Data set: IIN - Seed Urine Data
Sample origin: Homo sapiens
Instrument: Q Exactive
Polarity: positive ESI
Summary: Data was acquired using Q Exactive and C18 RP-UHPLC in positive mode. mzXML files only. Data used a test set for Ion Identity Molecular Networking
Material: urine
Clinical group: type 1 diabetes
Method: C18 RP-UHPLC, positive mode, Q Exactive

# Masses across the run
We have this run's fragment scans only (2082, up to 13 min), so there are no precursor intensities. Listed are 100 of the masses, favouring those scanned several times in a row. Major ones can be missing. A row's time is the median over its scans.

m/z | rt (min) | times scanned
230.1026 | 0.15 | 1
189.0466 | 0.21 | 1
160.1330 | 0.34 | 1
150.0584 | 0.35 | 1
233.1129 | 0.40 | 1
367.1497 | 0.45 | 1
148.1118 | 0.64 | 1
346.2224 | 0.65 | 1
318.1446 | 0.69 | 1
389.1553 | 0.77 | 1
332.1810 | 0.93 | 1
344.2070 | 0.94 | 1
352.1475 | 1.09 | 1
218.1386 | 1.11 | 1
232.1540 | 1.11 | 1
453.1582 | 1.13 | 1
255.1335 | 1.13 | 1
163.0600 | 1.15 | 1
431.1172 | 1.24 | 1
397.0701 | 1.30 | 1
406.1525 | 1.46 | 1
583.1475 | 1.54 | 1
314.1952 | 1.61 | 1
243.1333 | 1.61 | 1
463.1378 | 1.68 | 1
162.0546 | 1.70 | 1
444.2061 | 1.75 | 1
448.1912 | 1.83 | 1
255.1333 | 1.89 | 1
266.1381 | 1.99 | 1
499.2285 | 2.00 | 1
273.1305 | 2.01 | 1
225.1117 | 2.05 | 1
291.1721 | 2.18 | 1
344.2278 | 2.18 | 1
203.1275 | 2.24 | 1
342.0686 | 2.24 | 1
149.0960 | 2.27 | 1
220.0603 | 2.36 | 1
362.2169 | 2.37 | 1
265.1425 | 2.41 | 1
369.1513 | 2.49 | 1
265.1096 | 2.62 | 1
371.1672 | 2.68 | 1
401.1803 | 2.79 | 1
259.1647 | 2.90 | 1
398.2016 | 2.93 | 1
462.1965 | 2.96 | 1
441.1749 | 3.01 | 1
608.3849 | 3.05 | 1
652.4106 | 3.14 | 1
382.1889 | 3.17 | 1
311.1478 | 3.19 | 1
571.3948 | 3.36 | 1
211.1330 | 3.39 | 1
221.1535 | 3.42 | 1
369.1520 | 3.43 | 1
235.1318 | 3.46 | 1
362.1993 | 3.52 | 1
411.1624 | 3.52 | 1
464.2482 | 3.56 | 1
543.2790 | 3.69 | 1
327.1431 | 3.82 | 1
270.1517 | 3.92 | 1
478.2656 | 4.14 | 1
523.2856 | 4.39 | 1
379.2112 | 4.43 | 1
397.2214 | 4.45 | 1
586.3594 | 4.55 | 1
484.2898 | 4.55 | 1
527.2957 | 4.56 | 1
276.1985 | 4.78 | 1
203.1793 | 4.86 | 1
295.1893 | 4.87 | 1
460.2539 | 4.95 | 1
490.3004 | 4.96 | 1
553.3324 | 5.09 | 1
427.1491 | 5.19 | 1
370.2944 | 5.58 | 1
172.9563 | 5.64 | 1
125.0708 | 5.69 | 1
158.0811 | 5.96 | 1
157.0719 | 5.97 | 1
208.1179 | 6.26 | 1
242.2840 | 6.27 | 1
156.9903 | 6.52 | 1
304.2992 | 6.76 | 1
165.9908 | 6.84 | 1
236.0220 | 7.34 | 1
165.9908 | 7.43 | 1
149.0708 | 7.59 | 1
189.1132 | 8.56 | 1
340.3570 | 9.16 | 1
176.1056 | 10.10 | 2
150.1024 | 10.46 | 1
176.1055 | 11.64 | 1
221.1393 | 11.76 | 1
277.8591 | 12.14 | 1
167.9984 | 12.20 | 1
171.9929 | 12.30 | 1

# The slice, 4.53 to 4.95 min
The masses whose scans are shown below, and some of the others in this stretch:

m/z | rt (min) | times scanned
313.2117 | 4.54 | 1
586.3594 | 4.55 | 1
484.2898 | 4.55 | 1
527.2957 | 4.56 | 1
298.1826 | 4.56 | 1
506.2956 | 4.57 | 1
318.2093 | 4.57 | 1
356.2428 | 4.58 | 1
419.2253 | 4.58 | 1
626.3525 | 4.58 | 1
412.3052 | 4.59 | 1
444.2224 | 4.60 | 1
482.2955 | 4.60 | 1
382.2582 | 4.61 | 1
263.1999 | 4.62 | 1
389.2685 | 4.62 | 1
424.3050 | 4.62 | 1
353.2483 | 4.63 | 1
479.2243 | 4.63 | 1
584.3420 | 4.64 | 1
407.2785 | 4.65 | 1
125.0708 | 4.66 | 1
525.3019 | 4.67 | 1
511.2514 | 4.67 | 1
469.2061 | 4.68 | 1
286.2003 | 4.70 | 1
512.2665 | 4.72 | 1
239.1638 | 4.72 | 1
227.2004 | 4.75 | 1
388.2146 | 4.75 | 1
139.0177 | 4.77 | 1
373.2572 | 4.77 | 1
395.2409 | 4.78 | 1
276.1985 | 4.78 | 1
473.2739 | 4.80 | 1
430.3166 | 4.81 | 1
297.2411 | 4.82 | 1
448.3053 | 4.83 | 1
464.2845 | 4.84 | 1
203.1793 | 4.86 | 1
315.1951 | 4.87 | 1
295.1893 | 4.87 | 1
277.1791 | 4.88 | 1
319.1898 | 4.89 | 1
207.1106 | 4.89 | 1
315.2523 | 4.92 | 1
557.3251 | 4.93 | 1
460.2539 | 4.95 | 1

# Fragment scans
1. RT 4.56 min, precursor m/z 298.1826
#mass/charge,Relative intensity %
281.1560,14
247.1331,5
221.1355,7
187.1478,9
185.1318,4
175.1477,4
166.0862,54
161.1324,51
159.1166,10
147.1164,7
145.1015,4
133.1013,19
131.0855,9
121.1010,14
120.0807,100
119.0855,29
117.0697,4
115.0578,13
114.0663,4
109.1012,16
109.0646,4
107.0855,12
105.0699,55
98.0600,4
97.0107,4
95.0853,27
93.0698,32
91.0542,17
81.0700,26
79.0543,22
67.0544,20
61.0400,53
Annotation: Precursor ion composition C16H28NO2S+; no structure assigned.
Peak assignments: 281.1560 = C16H25O2S+ loss of NH3; 187.1478 = C14H19+; 185.1318 = C14H17+; 175.1477 = C13H19+ loss of C3H9NO2S; 166.0862 = C9H12NO2+ loss of C7H16S; 161.1324 = C12H17+ loss of C4H11NO2S; 159.1166 = C12H15+; 147.1164 = C11H15+ loss of C5H13NO2S; 145.1015 = C11H13+; 133.1013 = C10H13+ loss of C6H15NO2S; 131.0855 = C10H11+; 121.1010 = C9H13+ loss of C7H15NO2S; 120.0807 = C8H10N+ loss of C8H18O2S; 119.0855 = C9H11+ loss of C7H17NO2S; 117.0697 = C9H9+; 115.0578 = C6H11S+ loss of C10H17NO2; 109.1012 = C8H13+ loss of C8H15NO2S; 109.0646 = C7H9O+ loss of C9H19NOS; 107.0855 = C8H11+ loss of C8H17NO2S; 105.0699 = C8H9+ loss of C8H19NO2S; 98.0600 = C5H8NO+; 97.0107 = C5H5S+; 95.0853 = C7H11+; 93.0698 = C7H9+; 91.0542 = C7H7+; 81.0700 = C6H9+; 79.0543 = C6H7+; 67.0544 = C5H7+

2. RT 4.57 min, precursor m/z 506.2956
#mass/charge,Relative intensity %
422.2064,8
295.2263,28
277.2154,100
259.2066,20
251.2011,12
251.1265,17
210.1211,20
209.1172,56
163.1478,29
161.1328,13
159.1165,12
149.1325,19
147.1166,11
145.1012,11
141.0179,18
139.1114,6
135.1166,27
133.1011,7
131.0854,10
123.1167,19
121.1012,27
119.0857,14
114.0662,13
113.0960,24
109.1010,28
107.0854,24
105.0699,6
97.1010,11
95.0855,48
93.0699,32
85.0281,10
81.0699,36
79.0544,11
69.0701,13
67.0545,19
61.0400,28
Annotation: C24H44NO10+; most likely C24H40O10 as [M+NH4]+. No structure assigned.
Peak assignments: 295.2263 = C18H31O3+; 277.2154 = C18H29O2+; 251.2011 = C16H27O2+; 209.1172 = C12H17O3+; 163.1478 = C12H19+; 161.1328 = C12H17+; 159.1165 = C12H15+; 149.1325 = C11H17+; 147.1166 = C11H15+; 145.1012 = C11H13+; 141.0179 = C6H5O4+; 139.1114 = C9H15O+; 135.1166 = C10H15+; 133.1011 = C10H13+; 131.0854 = C10H11+; 123.1167 = C9H15+; 121.1012 = C9H13+; 119.0857 = C9H11+; 113.0960 = C7H13O+; 109.1010 = C8H13+; 107.0854 = C8H11+; 105.0699 = C8H9+; 97.1010 = C7H13+; 95.0855 = C7H11+; 93.0699 = C7H9+; 85.0281 = C4H5O2+; 81.0699 = C6H9+; 79.0544 = C6H7+; 69.0701 = C5H9+; 67.0545 = C5H7+

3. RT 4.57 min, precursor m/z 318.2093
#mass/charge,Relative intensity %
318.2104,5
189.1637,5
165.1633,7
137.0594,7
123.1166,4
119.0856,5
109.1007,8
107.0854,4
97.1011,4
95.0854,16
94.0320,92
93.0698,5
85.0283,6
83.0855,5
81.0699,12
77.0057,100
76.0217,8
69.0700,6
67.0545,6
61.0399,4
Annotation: Ion formula C16H32NO3S+; adduct and structure open.
Peak assignments: 318.2104 = precursor; 189.1637 = C14H21+; 165.1633 = C12H21+ loss of C4H11NO3S; 137.0594 = C8H9O2+; 123.1166 = C9H15+ loss of C7H17NO3S; 119.0856 = C9H11+; 109.1007 = C8H13+; 107.0854 = C8H11+; 97.1011 = C7H13+; 95.0854 = C7H11+; 94.0320 = C2H8NOS+; 93.0698 = C7H9+; 85.0283 = C4H5O2+; 83.0855 = C6H11+; 81.0699 = C6H9+; 77.0057 = C2H5OS+; 76.0217 = C2H6NS+; 69.0700 = C5H9+; 67.0545 = C5H7+

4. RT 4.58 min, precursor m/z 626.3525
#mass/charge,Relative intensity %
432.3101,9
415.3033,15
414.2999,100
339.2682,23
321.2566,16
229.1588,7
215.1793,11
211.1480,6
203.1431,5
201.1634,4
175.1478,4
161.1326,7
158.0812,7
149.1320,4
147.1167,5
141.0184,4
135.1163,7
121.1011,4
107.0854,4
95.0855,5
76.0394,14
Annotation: C32H52NO11+; most likely C32H51NO11 as [M+H]+. No structure assigned. Class: Steroids and steroid derivatives.
Peak assignments: 432.3101 = C26H42NO4+ loss of C6H10O7; 414.2999 = C26H40NO3+; 339.2682 = C24H35O+; 321.2566 = C24H33+; 229.1588 = C16H21O+; 215.1793 = C16H23+; 211.1480 = C16H19+; 203.1431 = C14H19O+; 201.1634 = C15H21+; 175.1478 = C13H19+; 161.1326 = C12H17+; 158.0812 = C7H12NO3+; 149.1320 = C11H17+; 147.1167 = C11H15+; 141.0184 = C6H5O4+; 135.1163 = C10H15+; 121.1011 = C9H13+; 107.0854 = C8H11+; 95.0855 = C7H11+; 76.0394 = C2H6NO2+
Chance of each structure for C32H51NO11 [M+H]+: Glycochenodeoxycholic acid 3-glucuronide, CC(CCC(=O)NCC(=O)O)C1CCC2C3C(O)CC4CC(OC5OC(C(=O)O)C(O)C(O)C5O)CCC4(C)C3CCC12C: 17%; CC(CCC(=O)NCC(=O)O)C1CCC2C3CCC4CC(OC5OC(C(=O)O)C(O)C(O)C5O)CCC4(C)C3CC(O)C12C (in silico): 12%; none of these: 71%

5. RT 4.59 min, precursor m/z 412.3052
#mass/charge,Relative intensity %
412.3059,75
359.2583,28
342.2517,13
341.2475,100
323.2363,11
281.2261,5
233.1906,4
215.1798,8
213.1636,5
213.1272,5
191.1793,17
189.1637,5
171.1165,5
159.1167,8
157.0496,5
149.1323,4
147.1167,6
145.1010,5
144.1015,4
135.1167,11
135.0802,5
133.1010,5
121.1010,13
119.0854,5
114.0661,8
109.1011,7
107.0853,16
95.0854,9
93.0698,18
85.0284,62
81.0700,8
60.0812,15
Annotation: acylcarnitine; CAR 16:2;O; C23H41NO5; [M+H]+. Only the carbons, unsaturation and extra oxygens of the chain are known.
Peak assignments: 412.3059 = precursor; 359.2583 = C23H35O3+ loss of 2 H2O + NH3; 341.2475 = C23H33O2+; 323.2363 = C23H31O+; 281.2261 = C21H29+; 233.1906 = C16H25O+ loss of C7H17NO4; 215.1798 = C16H23+; 213.1636 = C16H21+; 213.1272 = C15H17O+; 191.1793 = C14H23+; 189.1637 = C14H21+; 171.1165 = C13H15+; 159.1167 = C12H15+; 157.0496 = C7H9O4+; 149.1323 = C11H17+; 147.1167 = C11H15+; 145.1010 = C11H13+; 144.1015 = C7H14NO2+; 135.1167 = C10H15+; 135.0802 = C9H11O+; 133.1010 = C10H13+; 121.1010 = C9H13+; 119.0854 = C9H11+; 109.1011 = C8H13+; 107.0853 = C8H11+; 95.0854 = C7H11+; 93.0698 = C7H9+; 85.0284 = C4H5O2+; 81.0700 = C6H9+; 60.0812 = C3H10N+

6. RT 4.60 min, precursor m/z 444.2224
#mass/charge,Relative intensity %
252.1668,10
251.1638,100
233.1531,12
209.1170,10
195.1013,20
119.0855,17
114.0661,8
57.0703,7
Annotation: C21H34NO9+; most likely C21H30O9 as [M+NH4]+. No structure assigned. Class: Organooxygen compounds.
Peak assignments: 251.1638 = C15H23O3+ loss of C6H11NO6; 233.1531 = C15H21O2+; 209.1170 = C12H17O3+; 195.1013 = C11H15O3+; 119.0855 = C9H11+; 57.0703 = C4H9+
Chance of each structure for C21H30O9 [M+NH4]+: CC(C)(C)c1cc(C(=O)OC2OC(C(=O)O)C(O)C(O)C2O)cc(C(C)(C)C)c1O (in silico): 9%; CC(C)(C)c1cc(C(=O)O)cc(C(C)(C)C)c1OC1OC(C(=O)O)C(O)C(O)C1O (in silico): 3%; none of these: 88%

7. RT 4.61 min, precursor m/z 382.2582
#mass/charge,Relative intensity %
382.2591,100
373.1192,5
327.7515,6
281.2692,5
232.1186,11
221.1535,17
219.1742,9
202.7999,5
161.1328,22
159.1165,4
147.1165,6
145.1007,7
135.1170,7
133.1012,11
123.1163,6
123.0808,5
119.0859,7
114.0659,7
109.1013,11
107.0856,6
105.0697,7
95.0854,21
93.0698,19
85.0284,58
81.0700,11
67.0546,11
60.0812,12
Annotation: Lipid: CAR 14:3;O (C21H35NO5, [M+H]+). Only the carbons, unsaturation and extra oxygens of the chain are known.
Peak assignments: 382.2591 = precursor; 232.1186 = C10H18NO5+ loss of C11H18; 221.1535 = C14H21O2+ loss of C7H15NO3; 219.1742 = C15H23O+ loss of C6H13NO4; 161.1328 = C12H17+; 159.1165 = C12H15+; 147.1165 = C11H15+; 145.1007 = C11H13+; 135.1170 = C10H15+; 133.1012 = C10H13+; 123.1163 = C9H15+; 123.0808 = C8H11O+; 119.0859 = C9H11+; 109.1013 = C8H13+; 107.0856 = C8H11+; 105.0697 = C8H9+; 95.0854 = C7H11+; 93.0698 = C7H9+; 85.0284 = C4H5O2+; 81.0700 = C6H9+; 67.0546 = C5H7+; 60.0812 = C3H10N+

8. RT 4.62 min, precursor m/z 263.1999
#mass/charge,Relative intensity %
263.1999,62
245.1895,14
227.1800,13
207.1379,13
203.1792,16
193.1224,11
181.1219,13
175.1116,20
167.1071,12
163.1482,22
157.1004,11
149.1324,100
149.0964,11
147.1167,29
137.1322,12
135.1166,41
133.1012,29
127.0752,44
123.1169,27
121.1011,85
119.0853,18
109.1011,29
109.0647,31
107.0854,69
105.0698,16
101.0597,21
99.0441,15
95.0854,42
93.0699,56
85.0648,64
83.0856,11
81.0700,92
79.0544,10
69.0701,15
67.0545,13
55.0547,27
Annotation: Ion formula C17H27O2+; adduct and structure open.
Peak assignments: 263.1999 = precursor; 245.1895 = C17H25O+ loss of H2O; 227.1800 = C17H23+ loss of 2 H2O; 207.1379 = C13H19O2+ loss of C4H8; 203.1792 = C15H23+ loss of C2H4O2; 193.1224 = C12H17O2+ loss of C5H10; 181.1219 = C11H17O2+ loss of C6H10; 175.1116 = C12H15O+ loss of C5H12O; 167.1071 = C10H15O2+ loss of C7H12; 163.1482 = C12H19+ loss of C5H8O2; 149.1324 = C11H17+ loss of C6H10O2; 149.0964 = C10H13O+ loss of C7H14O; 147.1167 = C11H15+ loss of C6H12O2; 137.1322 = C10H17+ loss of C7H10O2; 135.1166 = C10H15+ loss of C7H12O2; 133.1012 = C10H13+ loss of C7H14O2; 127.0752 = C7H11O2+ loss of C10H16; 123.1169 = C9H15+ loss of C8H12O2; 121.1011 = C9H13+ loss of C8H14O2; 119.0853 = C9H11+ loss of C8H16O2; 109.1011 = C8H13+ loss of C9H14O2; 109.0647 = C7H9O+ loss of C10H18O; 107.0854 = C8H11+ loss of C9H16O2; 105.0698 = C8H9+ loss of C9H18O2; 101.0597 = C5H9O2+ loss of C12H18; 99.0441 = C5H7O2+ loss of C12H20; 95.0854 = C7H11+ loss of C10H16O2; 93.0699 = C7H9+ loss of C10H18O2; 85.0648 = C5H9O+ loss of C12H18O; 83.0856 = C6H11+ loss of C11H16O2; 81.0700 = C6H9+ loss of C11H18O2; 79.0544 = C6H7+ loss of C11H20O2; 69.0701 = C5H9+ loss of C12H18O2; 67.0545 = C5H7+ loss of C12H20O2; 55.0547 = C4H7+

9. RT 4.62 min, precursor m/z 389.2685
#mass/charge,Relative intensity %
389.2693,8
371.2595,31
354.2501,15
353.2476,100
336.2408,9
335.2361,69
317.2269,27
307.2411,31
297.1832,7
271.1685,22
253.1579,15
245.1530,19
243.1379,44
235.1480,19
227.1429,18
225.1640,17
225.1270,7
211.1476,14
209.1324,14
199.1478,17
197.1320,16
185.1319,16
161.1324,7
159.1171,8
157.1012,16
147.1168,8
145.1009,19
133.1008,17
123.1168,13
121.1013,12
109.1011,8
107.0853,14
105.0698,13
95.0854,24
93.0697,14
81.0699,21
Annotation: Ion formula C24H37O4+; adduct and structure open. Class: Steroids and steroid derivatives.
Peak assignments: 389.2693 = precursor; 353.2476 = C24H33O2+ loss of 2 H2O; 335.2361 = C24H31O+ loss of 3 H2O; 317.2269 = C24H29+; 307.2411 = C23H31+; 271.1685 = C18H23O2+ loss of C6H14O2; 245.1530 = C16H21O2+ loss of C8H16O2; 243.1379 = C16H19O2+ loss of C8H18O2; 227.1429 = C16H19O+ loss of C8H18O3; 225.1640 = C17H21+ loss of C7H16O4; 211.1476 = C16H19+ loss of C8H18O4; 209.1324 = C16H17+; 199.1478 = C15H19+ loss of C9H18O4; 197.1320 = C15H17+ loss of C9H20O4; 185.1319 = C14H17+; 161.1324 = C12H17+; 159.1171 = C12H15+; 157.1012 = C12H13+; 147.1168 = C11H15+; 145.1009 = C11H13+; 133.1008 = C10H13+; 123.1168 = C9H15+; 121.1013 = C9H13+; 109.1011 = C8H13+; 107.0853 = C8H11+; 105.0698 = C8H9+; 95.0854 = C7H11+; 93.0697 = C7H9+; 81.0699 = C6H9+

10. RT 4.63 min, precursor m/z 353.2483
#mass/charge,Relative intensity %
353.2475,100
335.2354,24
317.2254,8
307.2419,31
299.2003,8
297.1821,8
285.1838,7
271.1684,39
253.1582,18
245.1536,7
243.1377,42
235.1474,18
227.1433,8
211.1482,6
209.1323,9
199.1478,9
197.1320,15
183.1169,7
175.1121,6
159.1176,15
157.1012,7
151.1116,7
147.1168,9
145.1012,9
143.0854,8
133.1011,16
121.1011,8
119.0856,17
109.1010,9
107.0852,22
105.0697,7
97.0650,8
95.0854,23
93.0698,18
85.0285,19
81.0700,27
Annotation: Ion formula C24H33O2+; adduct and structure open. Class: Steroids and steroid derivatives.
Peak assignments: 353.2475 = precursor; 335.2354 = C24H31O+ loss of H2O; 317.2254 = C24H29+ loss of 2 H2O; 307.2419 = C23H31+ loss of CH2O2; 299.2003 = C20H27O2+ loss of C4H6; 285.1838 = C19H25O2+ loss of C5H8; 271.1684 = C18H23O2+ loss of C6H10; 253.1582 = C18H21O+ loss of C6H12O; 245.1536 = C16H21O2+ loss of C8H12; 243.1377 = C16H19O2+ loss of C8H14; 235.1474 = C18H19+ loss of C6H14O2; 227.1433 = C16H19O+ loss of C8H14O; 211.1482 = C16H19+ loss of C8H14O2; 209.1323 = C16H17+ loss of C8H16O2; 199.1478 = C15H19+ loss of C9H14O2; 197.1320 = C15H17+ loss of C9H16O2; 183.1169 = C14H15+ loss of C10H18O2; 175.1121 = C12H15O+ loss of C12H18O; 159.1176 = C12H15+ loss of C12H18O2; 157.1012 = C12H13+ loss of C12H20O2; 151.1116 = C10H15O+; 147.1168 = C11H15+; 145.1012 = C11H13+; 143.0854 = C11H11+; 133.1011 = C10H13+; 121.1011 = C9H13+; 119.0856 = C9H11+; 109.1010 = C8H13+; 107.0852 = C8H11+; 105.0697 = C8H9+; 97.0650 = C6H9O+; 95.0854 = C7H11+; 93.0698 = C7H9+; 85.0285 = C4H5O2+; 81.0700 = C6H9+

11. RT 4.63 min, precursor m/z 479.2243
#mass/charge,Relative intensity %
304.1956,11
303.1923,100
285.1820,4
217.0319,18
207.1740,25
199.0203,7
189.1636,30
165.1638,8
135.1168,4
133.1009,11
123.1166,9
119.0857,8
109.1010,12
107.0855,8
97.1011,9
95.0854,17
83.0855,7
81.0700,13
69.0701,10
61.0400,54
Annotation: C23H36NaO9+; most likely C23H36O9 as [M+Na]+. No structure assigned.
Peak assignments: 303.1923 = C17H28NaO3+ loss of C6H8O6; 285.1820 = C17H26NaO2+ loss of C6H10O7; 217.0319 = C6H10NaO7+; 207.1740 = C14H23O+; 199.0203 = C6H8NaO6+; 189.1636 = C14H21+; 165.1638 = C12H21+; 135.1168 = C10H15+; 133.1009 = C10H13+; 123.1166 = C9H15+; 119.0857 = C9H11+; 109.1010 = C8H13+; 107.0855 = C8H11+; 97.1011 = C7H13+; 95.0854 = C7H11+; 83.0855 = C6H11+; 81.0700 = C6H9+; 69.0701 = C5H9+

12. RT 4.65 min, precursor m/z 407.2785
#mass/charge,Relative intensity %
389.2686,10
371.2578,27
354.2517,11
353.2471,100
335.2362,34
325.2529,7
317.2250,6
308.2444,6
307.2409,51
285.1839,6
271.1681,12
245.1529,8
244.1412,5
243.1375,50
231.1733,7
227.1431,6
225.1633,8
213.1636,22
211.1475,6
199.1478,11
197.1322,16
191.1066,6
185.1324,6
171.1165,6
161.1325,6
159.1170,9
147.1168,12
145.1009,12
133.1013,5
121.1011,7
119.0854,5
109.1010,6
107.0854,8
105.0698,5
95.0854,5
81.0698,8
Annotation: 3-alpha-7-beta-12-keto, C24H38O5, [M+H]+, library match (level 2). SMILES CC(CCC(=O)O)C1CCC2C3C(O)CC4CC(O)CCC4(C)C3CC(=O)C12C A positional isomer or stereoisomer could give the same spectrum.
Peak assignments: 389.2686 = C24H37O4+ loss of H2O; 371.2578 = C24H35O3+ loss of 2 H2O; 353.2471 = C24H33O2+ loss of 3 H2O; 335.2362 = C24H31O+; 325.2529 = C23H33O+; 317.2250 = C24H29+; 307.2409 = C23H31+; 245.1529 = C16H21O2+ loss of C8H18O3; 231.1733 = C16H23O+ loss of C8H16O4; 213.1636 = C16H21+ loss of C8H18O5; 211.1475 = C16H19+; 199.1478 = C15H19+; 197.1322 = C15H17+; 191.1066 = C12H15O2+; 185.1324 = C14H17+; 171.1165 = C13H15+; 161.1325 = C12H17+; 159.1170 = C12H15+; 147.1168 = C11H15+; 145.1009 = C11H13+; 133.1013 = C10H13+; 121.1011 = C9H13+; 119.0854 = C9H11+; 109.1010 = C8H13+; 107.0854 = C8H11+; 105.0698 = C8H9+; 95.0854 = C7H11+; 81.0698 = C6H9+

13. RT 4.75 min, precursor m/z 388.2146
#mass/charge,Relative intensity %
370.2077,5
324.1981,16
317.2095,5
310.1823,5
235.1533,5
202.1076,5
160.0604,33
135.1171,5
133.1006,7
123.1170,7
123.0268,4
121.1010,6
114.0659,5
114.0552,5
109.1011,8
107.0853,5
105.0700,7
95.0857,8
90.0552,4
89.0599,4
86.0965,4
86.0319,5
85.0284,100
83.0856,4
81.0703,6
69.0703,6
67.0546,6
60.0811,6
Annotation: Ion formula probably C19H34NO5S+. This ion alone may not settle the call.
Peak assignments: 324.1981 = C18H30NO2S+ loss of CH2O2 + H2O; 310.1823 = C17H28NO2S+ loss of C2H6O3; 235.1533 = C11H23O5+ loss of C8H11NS; 202.1076 = C9H16NO4+ loss of C10H18OS; 160.0604 = C6H10NO4+; 135.1171 = C10H15+; 133.1006 = C10H13+; 123.1170 = C9H15+; 123.0268 = C7H7S+; 121.1010 = C9H13+; 114.0552 = C5H8NO2+; 109.1011 = C8H13+; 107.0853 = C8H11+; 105.0700 = C8H9+; 95.0857 = C7H11+; 90.0552 = C3H8NO2+; 86.0965 = C5H12N+; 85.0284 = C4H5O2+; 83.0856 = C6H11+; 81.0703 = C6H9+; 69.0703 = C5H9+; 67.0546 = C5H7+; 60.0811 = C3H10N+

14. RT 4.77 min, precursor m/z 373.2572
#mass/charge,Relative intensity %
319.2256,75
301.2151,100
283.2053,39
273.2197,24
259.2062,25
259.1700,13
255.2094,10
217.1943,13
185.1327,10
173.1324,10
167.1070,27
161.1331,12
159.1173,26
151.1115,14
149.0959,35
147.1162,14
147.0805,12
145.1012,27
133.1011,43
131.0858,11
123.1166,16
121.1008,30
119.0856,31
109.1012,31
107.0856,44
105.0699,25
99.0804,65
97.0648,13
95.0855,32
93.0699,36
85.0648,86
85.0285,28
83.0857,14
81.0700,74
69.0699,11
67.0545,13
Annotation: Ion formula C20H37O6+; adduct and structure open.
Peak assignments: 319.2256 = C20H31O3+ loss of 3 H2O; 301.2151 = C20H29O2+; 283.2053 = C20H27O+; 259.2062 = C18H27O+; 259.1700 = C17H23O2+; 185.1327 = C14H17+; 173.1324 = C13H17+; 167.1070 = C10H15O2+; 161.1331 = C12H17+; 159.1173 = C12H15+; 151.1115 = C10H15O+; 149.0959 = C10H13O+; 147.1162 = C11H15+; 147.0805 = C10H11O+; 145.1012 = C11H13+; 133.1011 = C10H13+; 131.0858 = C10H11+; 123.1166 = C9H15+; 121.1008 = C9H13+; 119.0856 = C9H11+; 109.1012 = C8H13+; 107.0856 = C8H11+; 105.0699 = C8H9+; 99.0804 = C6H11O+; 97.0648 = C6H9O+; 95.0855 = C7H11+; 93.0699 = C7H9+; 85.0648 = C5H9O+; 85.0285 = C4H5O2+; 83.0857 = C6H11+; 81.0700 = C6H9+; 69.0699 = C5H9+; 67.0545 = C5H7+

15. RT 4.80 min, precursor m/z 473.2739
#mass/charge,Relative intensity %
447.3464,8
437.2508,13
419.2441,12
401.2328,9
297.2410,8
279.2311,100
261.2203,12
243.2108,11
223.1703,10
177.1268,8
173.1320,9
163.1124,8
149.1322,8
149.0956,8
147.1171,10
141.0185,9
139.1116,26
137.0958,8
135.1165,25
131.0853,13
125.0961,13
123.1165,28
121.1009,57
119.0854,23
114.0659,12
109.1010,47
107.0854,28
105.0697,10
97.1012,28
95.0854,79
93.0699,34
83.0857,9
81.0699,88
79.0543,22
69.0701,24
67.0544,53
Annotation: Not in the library, but it fragments like FA 18:2;O offset by +176.0321 = +C6H8O6. Ion C24H41O9+, neutral C24H40O9. The scaffold is a hypothesis.
Peak assignments: 419.2441 = C24H35O6+ loss of 3 H2O; 279.2311 = C18H31O2+ loss of C6H10O7; 261.2203 = C18H29O+; 243.2108 = C18H27+; 173.1320 = C13H17+; 149.1322 = C11H17+; 147.1171 = C11H15+; 139.1116 = C9H15O+; 135.1165 = C10H15+; 131.0853 = C10H11+; 125.0961 = C8H13O+; 123.1165 = C9H15+; 121.1009 = C9H13+; 119.0854 = C9H11+; 109.1010 = C8H13+; 107.0854 = C8H11+; 105.0697 = C8H9+; 97.1012 = C7H13+; 95.0854 = C7H11+; 93.0699 = C7H9+; 83.0857 = C6H11+; 81.0699 = C6H9+; 79.0543 = C6H7+; 69.0701 = C5H9+; 67.0544 = C5H7+

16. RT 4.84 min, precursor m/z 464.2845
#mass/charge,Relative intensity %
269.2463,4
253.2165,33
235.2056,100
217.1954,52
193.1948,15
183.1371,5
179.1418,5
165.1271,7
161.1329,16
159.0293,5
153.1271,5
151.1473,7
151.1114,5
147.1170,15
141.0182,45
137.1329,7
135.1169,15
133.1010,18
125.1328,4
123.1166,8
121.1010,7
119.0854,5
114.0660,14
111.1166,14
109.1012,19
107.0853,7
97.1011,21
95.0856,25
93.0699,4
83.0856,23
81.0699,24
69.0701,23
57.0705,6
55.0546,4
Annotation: C22H42NO9+; most likely C22H38O9 as [M+NH4]+. No structure assigned.
Peak assignments: 269.2463 = C17H33O2+ loss of C5H9NO7; 253.2165 = C16H29O2+; 235.2056 = C16H27O+; 217.1954 = C16H25+; 193.1948 = C14H25+; 183.1371 = C11H19O2+; 165.1271 = C11H17O+; 161.1329 = C12H17+; 159.0293 = C6H7O5+; 153.1271 = C10H17O+; 151.1473 = C11H19+; 151.1114 = C10H15O+; 147.1170 = C11H15+; 141.0182 = C6H5O4+; 137.1329 = C10H17+; 135.1169 = C10H15+; 133.1010 = C10H13+; 125.1328 = C9H17+; 123.1166 = C9H15+; 121.1010 = C9H13+; 119.0854 = C9H11+; 111.1166 = C8H15+; 109.1012 = C8H13+; 107.0853 = C8H11+; 97.1011 = C7H13+; 95.0856 = C7H11+; 93.0699 = C7H9+; 83.0856 = C6H11+; 81.0699 = C6H9+; 69.0701 = C5H9+; 57.0705 = C4H9+; 55.0546 = C4H7+

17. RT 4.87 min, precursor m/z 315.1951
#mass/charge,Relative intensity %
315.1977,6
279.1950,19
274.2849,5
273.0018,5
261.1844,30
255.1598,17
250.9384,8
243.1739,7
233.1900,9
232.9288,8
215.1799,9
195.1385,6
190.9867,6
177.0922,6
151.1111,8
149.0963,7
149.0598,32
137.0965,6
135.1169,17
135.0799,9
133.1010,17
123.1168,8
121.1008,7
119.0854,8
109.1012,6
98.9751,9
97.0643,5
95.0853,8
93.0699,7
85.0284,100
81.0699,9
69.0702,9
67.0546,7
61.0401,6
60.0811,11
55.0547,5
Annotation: Ion formula C20H27O3+; adduct and structure open.
Peak assignments: 315.1977 = precursor; 261.1844 = C17H25O2+ loss of C3H2O; 243.1739 = C17H23O+ loss of C3H4O2; 233.1900 = C16H25O+ loss of C4H2O2; 215.1799 = C16H23+ loss of C4H4O3; 195.1385 = C12H19O2+ loss of C8H8O; 151.1111 = C10H15O+ loss of C10H12O2; 149.0963 = C10H13O+ loss of C10H14O2; 149.0598 = C9H9O2+ loss of C11H18O; 137.0965 = C9H13O+ loss of C11H14O2; 135.1169 = C10H15+ loss of C10H12O3; 135.0799 = C9H11O+ loss of C11H16O2; 133.1010 = C10H13+ loss of C10H14O3; 123.1168 = C9H15+ loss of C11H12O3; 121.1008 = C9H13+ loss of C11H14O3; 119.0854 = C9H11+ loss of C11H16O3; 109.1012 = C8H13+; 97.0643 = C6H9O+; 95.0853 = C7H11+; 93.0699 = C7H9+; 85.0284 = C4H5O2+; 81.0699 = C6H9+; 69.0702 = C5H9+; 67.0546 = C5H7+; 55.0547 = C4H7+

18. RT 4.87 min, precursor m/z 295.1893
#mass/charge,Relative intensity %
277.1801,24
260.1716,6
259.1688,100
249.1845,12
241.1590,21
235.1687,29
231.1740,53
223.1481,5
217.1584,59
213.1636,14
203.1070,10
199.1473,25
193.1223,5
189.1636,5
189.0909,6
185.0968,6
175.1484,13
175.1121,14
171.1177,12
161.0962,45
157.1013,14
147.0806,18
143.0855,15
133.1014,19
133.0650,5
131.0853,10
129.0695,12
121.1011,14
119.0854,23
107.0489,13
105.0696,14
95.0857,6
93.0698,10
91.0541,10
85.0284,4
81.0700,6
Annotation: Ion formula C17H27O4+; adduct and structure open.
Peak assignments: 277.1801 = C17H25O3+ loss of H2O; 259.1688 = C17H23O2+ loss of 2 H2O; 249.1845 = C16H25O2+ loss of CH2O2; 241.1590 = C17H21O+ loss of 3 H2O; 235.1687 = C15H23O2+ loss of C2H4O2; 231.1740 = C16H23O+ loss of CH2O2 + H2O; 223.1481 = C17H19+; 217.1584 = C15H21O+ loss of C2H6O3; 213.1636 = C16H21+; 199.1473 = C15H19+; 193.1223 = C12H17O2+ loss of C5H10O2; 189.1636 = C14H21+ loss of C3H6O4; 175.1484 = C13H19+ loss of C4H8O4; 175.1121 = C12H15O+ loss of C5H12O3; 161.0962 = C11H13O+ loss of C6H14O3; 157.1013 = C12H13+; 147.0806 = C10H11O+ loss of C7H16O3; 143.0855 = C11H11+; 133.1014 = C10H13+ loss of C7H14O4; 133.0650 = C9H9O+ loss of C8H18O3; 131.0853 = C10H11+ loss of C7H16O4; 129.0695 = C10H9+; 121.1011 = C9H13+ loss of C8H14O4; 119.0854 = C9H11+ loss of C8H16O4; 107.0489 = C7H7O+ loss of C10H20O3; 105.0696 = C8H9+ loss of C9H18O4; 95.0857 = C7H11+; 93.0698 = C7H9+; 91.0541 = C7H7+; 85.0284 = C4H5O2+; 81.0700 = C6H9+

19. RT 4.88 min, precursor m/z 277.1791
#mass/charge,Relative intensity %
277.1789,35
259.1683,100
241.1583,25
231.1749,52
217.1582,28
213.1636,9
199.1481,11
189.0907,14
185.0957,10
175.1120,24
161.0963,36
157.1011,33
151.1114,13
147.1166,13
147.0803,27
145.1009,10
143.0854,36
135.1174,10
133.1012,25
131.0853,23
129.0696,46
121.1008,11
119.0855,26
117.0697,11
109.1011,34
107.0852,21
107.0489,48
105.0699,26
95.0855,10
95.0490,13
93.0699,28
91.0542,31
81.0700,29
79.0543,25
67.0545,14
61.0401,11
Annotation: Ion formula C17H25O3+; adduct and structure open.
Peak assignments: 277.1789 = precursor; 259.1683 = C17H23O2+ loss of H2O; 241.1583 = C17H21O+ loss of 2 H2O; 231.1749 = C16H23O+ loss of CH2O2; 217.1582 = C15H21O+ loss of C2H4O2; 213.1636 = C16H21+ loss of CH2O2 + H2O; 199.1481 = C15H19+ loss of C2H6O3; 189.0907 = C12H13O2+ loss of C5H12O; 175.1120 = C12H15O+ loss of C5H10O2; 161.0963 = C11H13O+ loss of C6H12O2; 157.1011 = C12H13+ loss of C5H12O3; 151.1114 = C10H15O+ loss of C7H10O2; 147.1166 = C11H15+ loss of C6H10O3; 147.0803 = C10H11O+ loss of C7H14O2; 145.1009 = C11H13+ loss of C6H12O3; 143.0854 = C11H11+ loss of C6H14O3; 135.1174 = C10H15+ loss of C7H10O3; 133.1012 = C10H13+ loss of C7H12O3; 131.0853 = C10H11+ loss of C7H14O3; 129.0696 = C10H9+ loss of C7H16O3; 121.1008 = C9H13+ loss of C8H12O3; 119.0855 = C9H11+ loss of C8H14O3; 117.0697 = C9H9+ loss of C8H16O3; 109.1011 = C8H13+ loss of C9H12O3; 107.0852 = C8H11+ loss of C9H14O3; 107.0489 = C7H7O+ loss of C10H18O2; 105.0699 = C8H9+ loss of C9H16O3; 95.0855 = C7H11+ loss of C10H14O3; 95.0490 = C6H7O+ loss of C11H18O2; 93.0699 = C7H9+ loss of C10H16O3; 91.0542 = C7H7+ loss of C10H18O3; 81.0700 = C6H9+ loss of C11H16O3; 79.0543 = C6H7+ loss of C11H18O3; 67.0545 = C5H7+

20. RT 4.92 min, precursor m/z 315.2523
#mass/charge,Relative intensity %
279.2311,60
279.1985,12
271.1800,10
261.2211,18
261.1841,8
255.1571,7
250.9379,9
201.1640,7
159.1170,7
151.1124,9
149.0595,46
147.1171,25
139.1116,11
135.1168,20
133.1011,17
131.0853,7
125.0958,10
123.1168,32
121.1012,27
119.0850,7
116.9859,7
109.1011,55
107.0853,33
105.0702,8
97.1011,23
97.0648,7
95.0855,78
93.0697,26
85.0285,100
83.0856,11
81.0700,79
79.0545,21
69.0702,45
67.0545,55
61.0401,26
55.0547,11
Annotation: Ion formula C18H35O4+; adduct and structure open.
Peak assignments: 279.2311 = C18H31O2+ loss of 2 H2O; 261.2211 = C18H29O+ loss of 3 H2O; 201.1640 = C15H21+; 159.1170 = C12H15+; 151.1124 = C10H15O+; 147.1171 = C11H15+; 139.1116 = C9H15O+ loss of C9H20O3; 135.1168 = C10H15+; 133.1011 = C10H13+; 131.0853 = C10H11+; 125.0958 = C8H13O+ loss of C10H22O3; 123.1168 = C9H15+ loss of C9H20O4; 121.1012 = C9H13+; 119.0850 = C9H11+; 109.1011 = C8H13+; 107.0853 = C8H11+; 105.0702 = C8H9+; 97.1011 = C7H13+; 97.0648 = C6H9O+; 95.0855 = C7H11+; 93.0697 = C7H9+; 85.0285 = C4H5O2+; 83.0856 = C6H11+; 81.0700 = C6H9+; 79.0545 = C6H7+; 69.0702 = C5H9+; 67.0545 = C5H7+; 55.0547 = C4H7+

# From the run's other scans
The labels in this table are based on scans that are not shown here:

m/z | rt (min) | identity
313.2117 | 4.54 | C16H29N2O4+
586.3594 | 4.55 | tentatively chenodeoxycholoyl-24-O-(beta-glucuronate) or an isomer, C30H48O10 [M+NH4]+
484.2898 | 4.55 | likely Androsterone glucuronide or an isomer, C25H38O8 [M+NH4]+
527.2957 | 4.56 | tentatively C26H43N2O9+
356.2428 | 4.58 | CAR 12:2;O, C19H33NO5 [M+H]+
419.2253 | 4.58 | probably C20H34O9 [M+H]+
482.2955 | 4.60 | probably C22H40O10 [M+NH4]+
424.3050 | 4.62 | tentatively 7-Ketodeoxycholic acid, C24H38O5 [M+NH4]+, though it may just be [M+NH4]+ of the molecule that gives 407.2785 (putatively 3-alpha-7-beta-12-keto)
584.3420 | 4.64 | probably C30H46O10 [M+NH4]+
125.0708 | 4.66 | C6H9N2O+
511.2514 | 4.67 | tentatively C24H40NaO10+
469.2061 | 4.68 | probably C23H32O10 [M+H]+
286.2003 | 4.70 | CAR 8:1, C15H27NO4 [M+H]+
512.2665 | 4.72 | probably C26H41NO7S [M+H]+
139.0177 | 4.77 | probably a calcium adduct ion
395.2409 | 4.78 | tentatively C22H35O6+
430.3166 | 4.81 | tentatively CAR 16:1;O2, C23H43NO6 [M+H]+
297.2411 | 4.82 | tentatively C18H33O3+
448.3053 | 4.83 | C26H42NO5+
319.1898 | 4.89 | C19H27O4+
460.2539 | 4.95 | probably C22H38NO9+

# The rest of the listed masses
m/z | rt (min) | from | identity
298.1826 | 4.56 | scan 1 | C16H28NO2S+
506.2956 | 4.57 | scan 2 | probably C24H40O10 [M+NH4]+
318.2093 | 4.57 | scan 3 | C16H32NO3S+
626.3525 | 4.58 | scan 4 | probably C32H51NO11 [M+H]+
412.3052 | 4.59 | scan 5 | CAR 16:2;O, C23H41NO5 [M+H]+
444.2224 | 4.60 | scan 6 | probably C21H30O9 [M+NH4]+
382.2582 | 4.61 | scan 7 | CAR 14:3;O, C21H35NO5 [M+H]+
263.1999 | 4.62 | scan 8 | C17H27O2+
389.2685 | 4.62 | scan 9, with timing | probably [M+H-H2O]+ of the molecule that gives 407.2785 (putatively 3-alpha-7-beta-12-keto)
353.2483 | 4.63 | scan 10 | C24H33O2+
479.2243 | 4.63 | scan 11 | probably C23H36O9 [M+Na]+
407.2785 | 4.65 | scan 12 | putatively 3-alpha-7-beta-12-keto, C24H38O5 [M+H]+
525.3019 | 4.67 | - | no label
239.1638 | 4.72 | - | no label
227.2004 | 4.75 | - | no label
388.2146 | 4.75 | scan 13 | tentatively C19H34NO5S+
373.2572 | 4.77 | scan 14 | C20H37O6+
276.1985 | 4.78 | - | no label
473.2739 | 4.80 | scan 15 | C24H41O9+
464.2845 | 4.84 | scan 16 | probably C22H38O9 [M+NH4]+
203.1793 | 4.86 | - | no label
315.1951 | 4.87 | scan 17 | C20H27O3+
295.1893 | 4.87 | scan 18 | C17H27O4+
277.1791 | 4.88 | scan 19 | C17H25O3+
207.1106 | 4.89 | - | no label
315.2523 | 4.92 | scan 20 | C18H35O4+
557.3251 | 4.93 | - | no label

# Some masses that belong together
- At 4.65 min, 2 masses probably come from one molecule, putatively 3-alpha-7-beta-12-keto (C24H38O5): 407.2785 [M+H]+ and 389.2685 [M+H-H2O]+.